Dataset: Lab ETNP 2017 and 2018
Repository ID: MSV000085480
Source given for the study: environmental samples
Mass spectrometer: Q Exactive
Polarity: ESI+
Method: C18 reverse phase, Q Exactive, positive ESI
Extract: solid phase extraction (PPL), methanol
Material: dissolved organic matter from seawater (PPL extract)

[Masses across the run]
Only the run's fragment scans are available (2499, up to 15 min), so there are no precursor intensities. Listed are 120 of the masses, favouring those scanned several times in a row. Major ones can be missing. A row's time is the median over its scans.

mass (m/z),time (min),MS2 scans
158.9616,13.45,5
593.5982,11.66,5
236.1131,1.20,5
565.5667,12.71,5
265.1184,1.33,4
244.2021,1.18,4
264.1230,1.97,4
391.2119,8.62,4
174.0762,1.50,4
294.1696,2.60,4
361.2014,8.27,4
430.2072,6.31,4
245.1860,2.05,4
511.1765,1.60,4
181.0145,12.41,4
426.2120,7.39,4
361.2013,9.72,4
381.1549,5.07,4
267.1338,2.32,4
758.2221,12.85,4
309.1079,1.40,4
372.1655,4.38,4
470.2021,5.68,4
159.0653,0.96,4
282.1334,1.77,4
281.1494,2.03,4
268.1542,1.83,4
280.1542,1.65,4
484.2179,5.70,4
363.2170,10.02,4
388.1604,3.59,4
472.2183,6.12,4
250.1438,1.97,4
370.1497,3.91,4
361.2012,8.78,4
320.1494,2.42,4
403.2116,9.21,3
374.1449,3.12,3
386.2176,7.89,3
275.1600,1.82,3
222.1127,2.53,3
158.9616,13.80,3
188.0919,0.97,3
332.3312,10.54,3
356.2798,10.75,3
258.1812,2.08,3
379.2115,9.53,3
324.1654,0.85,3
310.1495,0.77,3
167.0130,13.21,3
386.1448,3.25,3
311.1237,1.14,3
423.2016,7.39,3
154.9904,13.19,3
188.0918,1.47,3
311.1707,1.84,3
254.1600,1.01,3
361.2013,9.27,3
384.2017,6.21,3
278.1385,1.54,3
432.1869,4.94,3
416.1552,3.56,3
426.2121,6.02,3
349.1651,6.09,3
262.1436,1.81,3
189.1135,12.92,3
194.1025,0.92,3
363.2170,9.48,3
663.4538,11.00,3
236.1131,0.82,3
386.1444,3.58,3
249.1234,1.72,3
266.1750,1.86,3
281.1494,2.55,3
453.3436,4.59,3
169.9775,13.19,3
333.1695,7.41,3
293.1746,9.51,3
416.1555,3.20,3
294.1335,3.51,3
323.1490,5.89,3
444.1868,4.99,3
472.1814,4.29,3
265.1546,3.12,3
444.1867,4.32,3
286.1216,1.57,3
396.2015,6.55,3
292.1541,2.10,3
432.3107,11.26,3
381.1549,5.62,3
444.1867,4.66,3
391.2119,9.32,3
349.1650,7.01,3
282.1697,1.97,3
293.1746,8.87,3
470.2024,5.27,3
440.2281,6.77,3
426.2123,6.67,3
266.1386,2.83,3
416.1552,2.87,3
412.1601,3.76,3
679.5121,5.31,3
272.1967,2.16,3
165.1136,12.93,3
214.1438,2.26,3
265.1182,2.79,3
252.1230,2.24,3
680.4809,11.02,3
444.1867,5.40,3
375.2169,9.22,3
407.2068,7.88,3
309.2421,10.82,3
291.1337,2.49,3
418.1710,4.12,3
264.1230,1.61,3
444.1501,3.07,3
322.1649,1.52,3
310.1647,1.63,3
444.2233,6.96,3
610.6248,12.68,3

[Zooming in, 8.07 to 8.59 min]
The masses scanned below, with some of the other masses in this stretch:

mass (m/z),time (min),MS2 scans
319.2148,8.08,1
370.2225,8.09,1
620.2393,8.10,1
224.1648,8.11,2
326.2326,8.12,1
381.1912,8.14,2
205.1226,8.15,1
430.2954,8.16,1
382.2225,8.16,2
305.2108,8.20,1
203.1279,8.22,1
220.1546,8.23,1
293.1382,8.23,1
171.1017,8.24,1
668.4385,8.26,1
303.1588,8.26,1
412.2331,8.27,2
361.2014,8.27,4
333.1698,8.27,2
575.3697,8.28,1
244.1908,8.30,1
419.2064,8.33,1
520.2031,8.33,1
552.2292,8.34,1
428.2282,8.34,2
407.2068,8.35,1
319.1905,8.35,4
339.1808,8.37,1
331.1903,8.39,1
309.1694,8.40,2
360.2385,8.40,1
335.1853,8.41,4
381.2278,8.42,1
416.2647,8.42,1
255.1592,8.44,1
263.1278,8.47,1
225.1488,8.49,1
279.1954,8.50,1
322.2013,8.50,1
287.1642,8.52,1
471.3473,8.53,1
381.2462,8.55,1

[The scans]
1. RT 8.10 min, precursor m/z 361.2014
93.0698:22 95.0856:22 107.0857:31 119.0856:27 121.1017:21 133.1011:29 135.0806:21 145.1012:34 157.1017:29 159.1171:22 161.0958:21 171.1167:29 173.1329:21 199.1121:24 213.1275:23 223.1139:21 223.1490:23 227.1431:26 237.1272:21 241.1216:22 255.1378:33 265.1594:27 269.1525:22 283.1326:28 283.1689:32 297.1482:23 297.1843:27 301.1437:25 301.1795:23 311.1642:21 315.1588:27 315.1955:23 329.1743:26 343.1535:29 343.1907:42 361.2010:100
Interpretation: Ion formula C21H29O5+; adduct and structure open. Estimated probability 1.00.

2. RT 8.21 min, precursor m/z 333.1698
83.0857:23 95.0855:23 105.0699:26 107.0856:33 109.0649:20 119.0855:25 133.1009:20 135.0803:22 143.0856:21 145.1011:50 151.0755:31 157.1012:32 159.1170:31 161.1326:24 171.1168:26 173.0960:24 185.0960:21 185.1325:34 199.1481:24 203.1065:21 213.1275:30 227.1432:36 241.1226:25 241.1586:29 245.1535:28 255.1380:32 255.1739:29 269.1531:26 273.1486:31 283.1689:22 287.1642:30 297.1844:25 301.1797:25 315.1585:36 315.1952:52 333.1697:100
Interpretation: Neutral losses: H2O to 315.1585, CH2O2 to 287.1642, C2H4O2 to 273.1486, CH2O2 + H2O to 269.1531. Assigned product ions: 315.1585 C19H23O4+, 255.1380 C17H19O2+, 227.1432 C16H19O+, 185.1325 C14H17+, 157.1012 C12H13+, 107.0856 C8H11+. Ion formula C19H25O5+; adduct and structure open. Estimated probability 0.99.

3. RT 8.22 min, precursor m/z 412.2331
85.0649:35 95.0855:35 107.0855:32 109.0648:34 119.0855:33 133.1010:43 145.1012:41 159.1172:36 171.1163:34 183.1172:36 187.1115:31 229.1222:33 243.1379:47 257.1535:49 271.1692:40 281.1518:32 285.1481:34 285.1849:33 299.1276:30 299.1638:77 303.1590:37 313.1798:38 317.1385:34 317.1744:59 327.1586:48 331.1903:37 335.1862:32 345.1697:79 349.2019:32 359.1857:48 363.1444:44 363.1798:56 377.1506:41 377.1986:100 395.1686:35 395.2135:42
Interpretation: Peaks explained: 363.1798 C20H27O6+, 345.1697 C20H25O5+, 317.1744 C19H25O4+, 299.1638 C19H23O3+. C21H34NO7+; most likely C21H30O7 as [M+NH4]+. No structure assigned. Estimated probability 0.96.

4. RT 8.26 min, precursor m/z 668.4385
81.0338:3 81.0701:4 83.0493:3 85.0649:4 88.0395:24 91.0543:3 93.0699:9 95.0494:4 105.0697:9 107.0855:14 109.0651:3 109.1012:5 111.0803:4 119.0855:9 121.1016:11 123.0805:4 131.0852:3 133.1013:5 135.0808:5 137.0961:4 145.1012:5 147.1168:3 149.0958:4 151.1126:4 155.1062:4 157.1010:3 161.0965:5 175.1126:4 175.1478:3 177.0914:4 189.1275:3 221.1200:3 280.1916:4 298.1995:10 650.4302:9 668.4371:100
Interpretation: Ion formula C36H62NO10+; adduct and structure open. Estimated probability 0.99.

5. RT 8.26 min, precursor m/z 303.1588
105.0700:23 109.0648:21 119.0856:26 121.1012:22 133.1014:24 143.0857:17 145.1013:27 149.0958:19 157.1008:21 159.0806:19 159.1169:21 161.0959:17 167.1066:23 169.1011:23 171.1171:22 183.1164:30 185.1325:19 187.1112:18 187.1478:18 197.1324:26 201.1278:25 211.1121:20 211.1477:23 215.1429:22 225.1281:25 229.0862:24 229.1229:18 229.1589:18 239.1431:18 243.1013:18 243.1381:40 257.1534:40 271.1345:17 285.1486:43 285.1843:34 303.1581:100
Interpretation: Assigned product ions: 285.1486 C18H21O3+, 257.1534 C17H21O2+, 243.1381 C16H19O2+, 183.1164 C14H15+. Ion formula C18H23O4+; adduct and structure open. Estimated probability 1.00.

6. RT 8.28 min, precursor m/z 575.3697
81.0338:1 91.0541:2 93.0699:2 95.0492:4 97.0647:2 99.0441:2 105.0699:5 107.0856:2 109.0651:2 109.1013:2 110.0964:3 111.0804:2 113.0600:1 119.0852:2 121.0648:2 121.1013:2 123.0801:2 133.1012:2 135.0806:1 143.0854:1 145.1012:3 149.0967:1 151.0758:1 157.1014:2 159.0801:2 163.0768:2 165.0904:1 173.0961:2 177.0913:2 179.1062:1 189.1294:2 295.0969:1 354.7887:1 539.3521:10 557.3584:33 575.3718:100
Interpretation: Assigned ions: 557.3584 C32H49N2O6+, 105.0699 C8H9+. Tentative composition C32H51N2O7+. Estimated probability 0.81.

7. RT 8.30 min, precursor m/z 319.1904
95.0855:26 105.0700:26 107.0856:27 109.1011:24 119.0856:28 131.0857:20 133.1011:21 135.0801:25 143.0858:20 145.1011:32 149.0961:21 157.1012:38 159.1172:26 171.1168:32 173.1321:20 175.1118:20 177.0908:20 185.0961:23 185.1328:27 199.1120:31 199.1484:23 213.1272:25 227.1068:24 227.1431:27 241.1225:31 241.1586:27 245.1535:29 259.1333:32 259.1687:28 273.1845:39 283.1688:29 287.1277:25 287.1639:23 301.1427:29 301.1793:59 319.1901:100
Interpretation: Assigned product ions: 301.1793 C19H25O3+, 273.1845 C18H25O2+. Ion formula C19H27O4+; adduct and structure open. Estimated probability 1.00.

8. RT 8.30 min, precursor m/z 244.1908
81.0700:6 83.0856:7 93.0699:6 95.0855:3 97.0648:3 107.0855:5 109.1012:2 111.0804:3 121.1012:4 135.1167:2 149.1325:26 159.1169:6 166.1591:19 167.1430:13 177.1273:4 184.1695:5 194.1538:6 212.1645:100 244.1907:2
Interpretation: C13H26NO3+; most likely C13H25NO3 as [M+H]+. No structure assigned. Estimated probability 1.00. Likely class: Fatty Acyls.

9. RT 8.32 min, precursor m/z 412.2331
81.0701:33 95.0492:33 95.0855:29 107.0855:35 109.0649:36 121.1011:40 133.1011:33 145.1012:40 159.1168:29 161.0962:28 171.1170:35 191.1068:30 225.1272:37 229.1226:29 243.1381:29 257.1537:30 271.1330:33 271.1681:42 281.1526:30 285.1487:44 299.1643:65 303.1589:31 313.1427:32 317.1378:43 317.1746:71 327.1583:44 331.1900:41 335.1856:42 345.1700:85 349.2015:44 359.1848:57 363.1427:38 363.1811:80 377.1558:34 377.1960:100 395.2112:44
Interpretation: Fragments: 377.1960 C21H29O6+, 363.1811 C20H27O6+, 359.1848 C21H27O5+, 345.1700 C20H25O5+, 317.1746 C19H25O4+, 299.1643 C19H23O3+. C21H34NO7+; most likely C21H30O7 as [M+NH4]+. No structure assigned. Estimated probability 0.96.

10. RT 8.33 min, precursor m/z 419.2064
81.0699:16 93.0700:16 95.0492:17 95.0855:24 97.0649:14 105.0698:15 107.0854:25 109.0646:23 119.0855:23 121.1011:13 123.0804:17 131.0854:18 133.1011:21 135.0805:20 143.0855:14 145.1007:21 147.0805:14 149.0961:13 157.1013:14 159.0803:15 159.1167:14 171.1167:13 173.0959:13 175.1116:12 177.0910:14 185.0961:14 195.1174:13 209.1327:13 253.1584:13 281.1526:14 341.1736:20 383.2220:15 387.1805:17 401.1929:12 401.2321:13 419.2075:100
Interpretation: C23H31O7+; most likely C23H30O7 as [M+H]+. No structure assigned. Estimated probability 0.81.

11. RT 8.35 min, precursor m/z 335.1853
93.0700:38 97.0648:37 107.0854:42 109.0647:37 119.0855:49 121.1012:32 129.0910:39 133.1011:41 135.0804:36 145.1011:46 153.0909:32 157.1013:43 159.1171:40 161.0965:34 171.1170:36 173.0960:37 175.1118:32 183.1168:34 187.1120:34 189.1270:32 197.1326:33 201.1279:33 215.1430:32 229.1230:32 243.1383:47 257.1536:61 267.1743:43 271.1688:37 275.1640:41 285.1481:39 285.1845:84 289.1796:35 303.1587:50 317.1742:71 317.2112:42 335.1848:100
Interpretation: Neutral losses: H2O to 317.1742, CH4O to 303.1587, C2H4O2 to 275.1640, CH2O2 + H2O to 271.1688. Ion formula C19H27O5+; adduct and structure open. Estimated probability 1.00.

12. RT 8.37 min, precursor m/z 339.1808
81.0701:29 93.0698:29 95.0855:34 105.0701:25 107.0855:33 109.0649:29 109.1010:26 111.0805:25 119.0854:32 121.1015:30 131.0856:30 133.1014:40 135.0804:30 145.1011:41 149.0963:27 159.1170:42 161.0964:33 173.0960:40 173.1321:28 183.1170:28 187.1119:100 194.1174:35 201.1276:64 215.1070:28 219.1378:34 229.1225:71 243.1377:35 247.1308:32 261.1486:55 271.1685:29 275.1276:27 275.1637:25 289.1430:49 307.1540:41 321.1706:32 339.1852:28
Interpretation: Ion formula C18H27O6+; adduct and structure open. Estimated probability 1.00.

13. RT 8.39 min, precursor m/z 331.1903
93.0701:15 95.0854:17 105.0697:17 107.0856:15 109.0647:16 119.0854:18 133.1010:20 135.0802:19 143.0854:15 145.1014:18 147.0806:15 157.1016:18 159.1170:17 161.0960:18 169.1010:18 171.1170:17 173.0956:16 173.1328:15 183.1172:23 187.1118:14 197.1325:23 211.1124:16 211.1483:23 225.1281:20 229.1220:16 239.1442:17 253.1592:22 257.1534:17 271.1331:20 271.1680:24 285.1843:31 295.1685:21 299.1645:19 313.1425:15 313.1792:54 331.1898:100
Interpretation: Ion formula C20H27O4+; adduct and structure open. Estimated probability 0.99.

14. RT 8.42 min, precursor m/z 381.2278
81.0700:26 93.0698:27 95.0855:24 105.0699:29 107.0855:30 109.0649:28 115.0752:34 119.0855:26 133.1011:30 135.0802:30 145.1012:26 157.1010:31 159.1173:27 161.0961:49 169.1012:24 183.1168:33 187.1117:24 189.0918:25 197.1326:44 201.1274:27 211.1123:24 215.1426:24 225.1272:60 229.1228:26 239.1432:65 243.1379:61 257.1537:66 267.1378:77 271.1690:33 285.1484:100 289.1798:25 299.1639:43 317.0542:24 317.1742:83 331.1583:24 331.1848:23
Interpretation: By mass alone: 157.1010 C12H13+, 115.0752 C6H11O2+, 109.0649 C7H9O+, 107.0855 C8H11+, 105.0699 C8H9+. Formula: undetermined. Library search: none.

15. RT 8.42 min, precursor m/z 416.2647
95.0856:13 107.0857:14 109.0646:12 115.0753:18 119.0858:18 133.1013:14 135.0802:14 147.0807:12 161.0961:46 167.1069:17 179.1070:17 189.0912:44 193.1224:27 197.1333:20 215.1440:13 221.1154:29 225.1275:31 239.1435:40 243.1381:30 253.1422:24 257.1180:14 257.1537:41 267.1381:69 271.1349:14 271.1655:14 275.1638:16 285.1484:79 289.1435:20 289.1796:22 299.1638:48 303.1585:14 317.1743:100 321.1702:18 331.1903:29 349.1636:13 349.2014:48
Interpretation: Assigned ions: 317.1743 C19H25O4+, 285.1484 C18H21O3+. C21H38NO7+; most likely C21H34O7 as [M+NH4]+. No structure assigned. Estimated probability 0.94.

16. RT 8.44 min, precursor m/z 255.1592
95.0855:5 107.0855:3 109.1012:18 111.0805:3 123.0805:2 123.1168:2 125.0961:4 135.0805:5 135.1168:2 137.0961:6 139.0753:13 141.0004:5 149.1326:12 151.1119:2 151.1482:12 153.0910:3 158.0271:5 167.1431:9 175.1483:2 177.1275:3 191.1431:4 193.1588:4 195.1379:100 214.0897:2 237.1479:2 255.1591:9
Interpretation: Ion formula C14H23O4+; adduct and structure open. Estimated probability 0.99.

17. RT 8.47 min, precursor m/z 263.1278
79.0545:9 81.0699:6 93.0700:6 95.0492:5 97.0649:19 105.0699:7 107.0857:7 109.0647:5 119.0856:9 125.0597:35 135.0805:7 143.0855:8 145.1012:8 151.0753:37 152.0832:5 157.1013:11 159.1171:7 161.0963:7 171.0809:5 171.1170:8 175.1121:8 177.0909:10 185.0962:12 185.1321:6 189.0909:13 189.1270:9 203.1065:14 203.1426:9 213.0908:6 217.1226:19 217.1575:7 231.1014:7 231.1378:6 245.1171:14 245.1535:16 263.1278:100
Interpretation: Assigned product ions: 151.0753 C9H11O2+, 125.0597 C7H9O2+, 97.0649 C6H9O+. Ion formula C15H19O4+; adduct and structure open. Estimated probability 1.00.

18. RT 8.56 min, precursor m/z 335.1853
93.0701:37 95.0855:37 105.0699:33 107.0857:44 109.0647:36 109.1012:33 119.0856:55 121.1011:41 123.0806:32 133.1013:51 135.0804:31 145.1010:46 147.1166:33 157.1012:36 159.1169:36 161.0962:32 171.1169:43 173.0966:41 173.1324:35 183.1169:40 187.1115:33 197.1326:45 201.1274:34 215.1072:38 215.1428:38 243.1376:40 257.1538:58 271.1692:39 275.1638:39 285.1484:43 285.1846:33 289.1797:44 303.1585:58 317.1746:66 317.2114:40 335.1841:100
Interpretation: Fragments: 317.1746 C19H25O4+, 303.1585 C18H23O4+, 257.1538 C17H21O2+. Ion formula C19H27O5+; adduct and structure open. Estimated probability 1.00.

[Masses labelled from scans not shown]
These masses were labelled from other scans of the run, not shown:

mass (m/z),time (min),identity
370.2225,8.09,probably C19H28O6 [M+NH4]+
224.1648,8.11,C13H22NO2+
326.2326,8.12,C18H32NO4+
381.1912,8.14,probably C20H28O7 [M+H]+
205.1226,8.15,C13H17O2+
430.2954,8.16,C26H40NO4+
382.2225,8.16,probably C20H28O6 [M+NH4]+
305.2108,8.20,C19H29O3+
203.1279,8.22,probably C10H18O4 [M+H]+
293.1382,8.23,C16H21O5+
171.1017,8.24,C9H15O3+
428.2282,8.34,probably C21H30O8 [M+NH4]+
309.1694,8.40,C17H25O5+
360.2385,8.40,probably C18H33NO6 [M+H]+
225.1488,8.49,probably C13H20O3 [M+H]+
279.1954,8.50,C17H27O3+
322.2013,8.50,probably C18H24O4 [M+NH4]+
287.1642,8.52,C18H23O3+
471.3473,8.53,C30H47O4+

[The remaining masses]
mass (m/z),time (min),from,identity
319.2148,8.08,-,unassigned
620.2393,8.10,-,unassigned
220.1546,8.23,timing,probably [M+NH4]+ of the molecule that gives 203.1279 (C10H18O4)
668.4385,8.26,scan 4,C36H62NO10+
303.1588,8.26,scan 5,C18H23O4+
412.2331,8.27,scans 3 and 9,probably C21H30O7 [M+NH4]+
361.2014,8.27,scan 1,C21H29O5+
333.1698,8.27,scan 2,C19H25O5+
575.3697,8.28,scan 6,tentatively C32H51N2O7+
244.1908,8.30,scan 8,probably C13H25NO3 [M+H]+
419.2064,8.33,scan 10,probably C23H30O7 [M+H]+
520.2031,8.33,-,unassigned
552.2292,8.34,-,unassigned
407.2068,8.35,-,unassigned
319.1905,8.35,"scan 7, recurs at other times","C19H27O4+ (perhaps background, or a peak's tail)"
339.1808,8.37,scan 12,C18H27O6+
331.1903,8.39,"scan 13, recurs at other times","C20H27O4+ (perhaps background, or a peak's tail)"
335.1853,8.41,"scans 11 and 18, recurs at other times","C19H27O5+ (perhaps background, or a peak's tail)"
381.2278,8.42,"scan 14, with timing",probably [M+H-H2O]+ of the molecule that gives 416.2647 (C21H34O7)
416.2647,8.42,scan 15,probably C21H34O7 [M+NH4]+
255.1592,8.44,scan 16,C14H23O4+
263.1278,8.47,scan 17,C15H19O4+
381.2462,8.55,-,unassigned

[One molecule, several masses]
- At 8.22 min, 2 masses probably come from one molecule, C10H18O4: 203.1279 [M+H]+ and 220.1546 [M+NH4]+.
- At 8.42 min, 2 masses probably come from one molecule, C21H34O7: 416.2647 [M+NH4]+ and 381.2278 [M+H-H2O]+.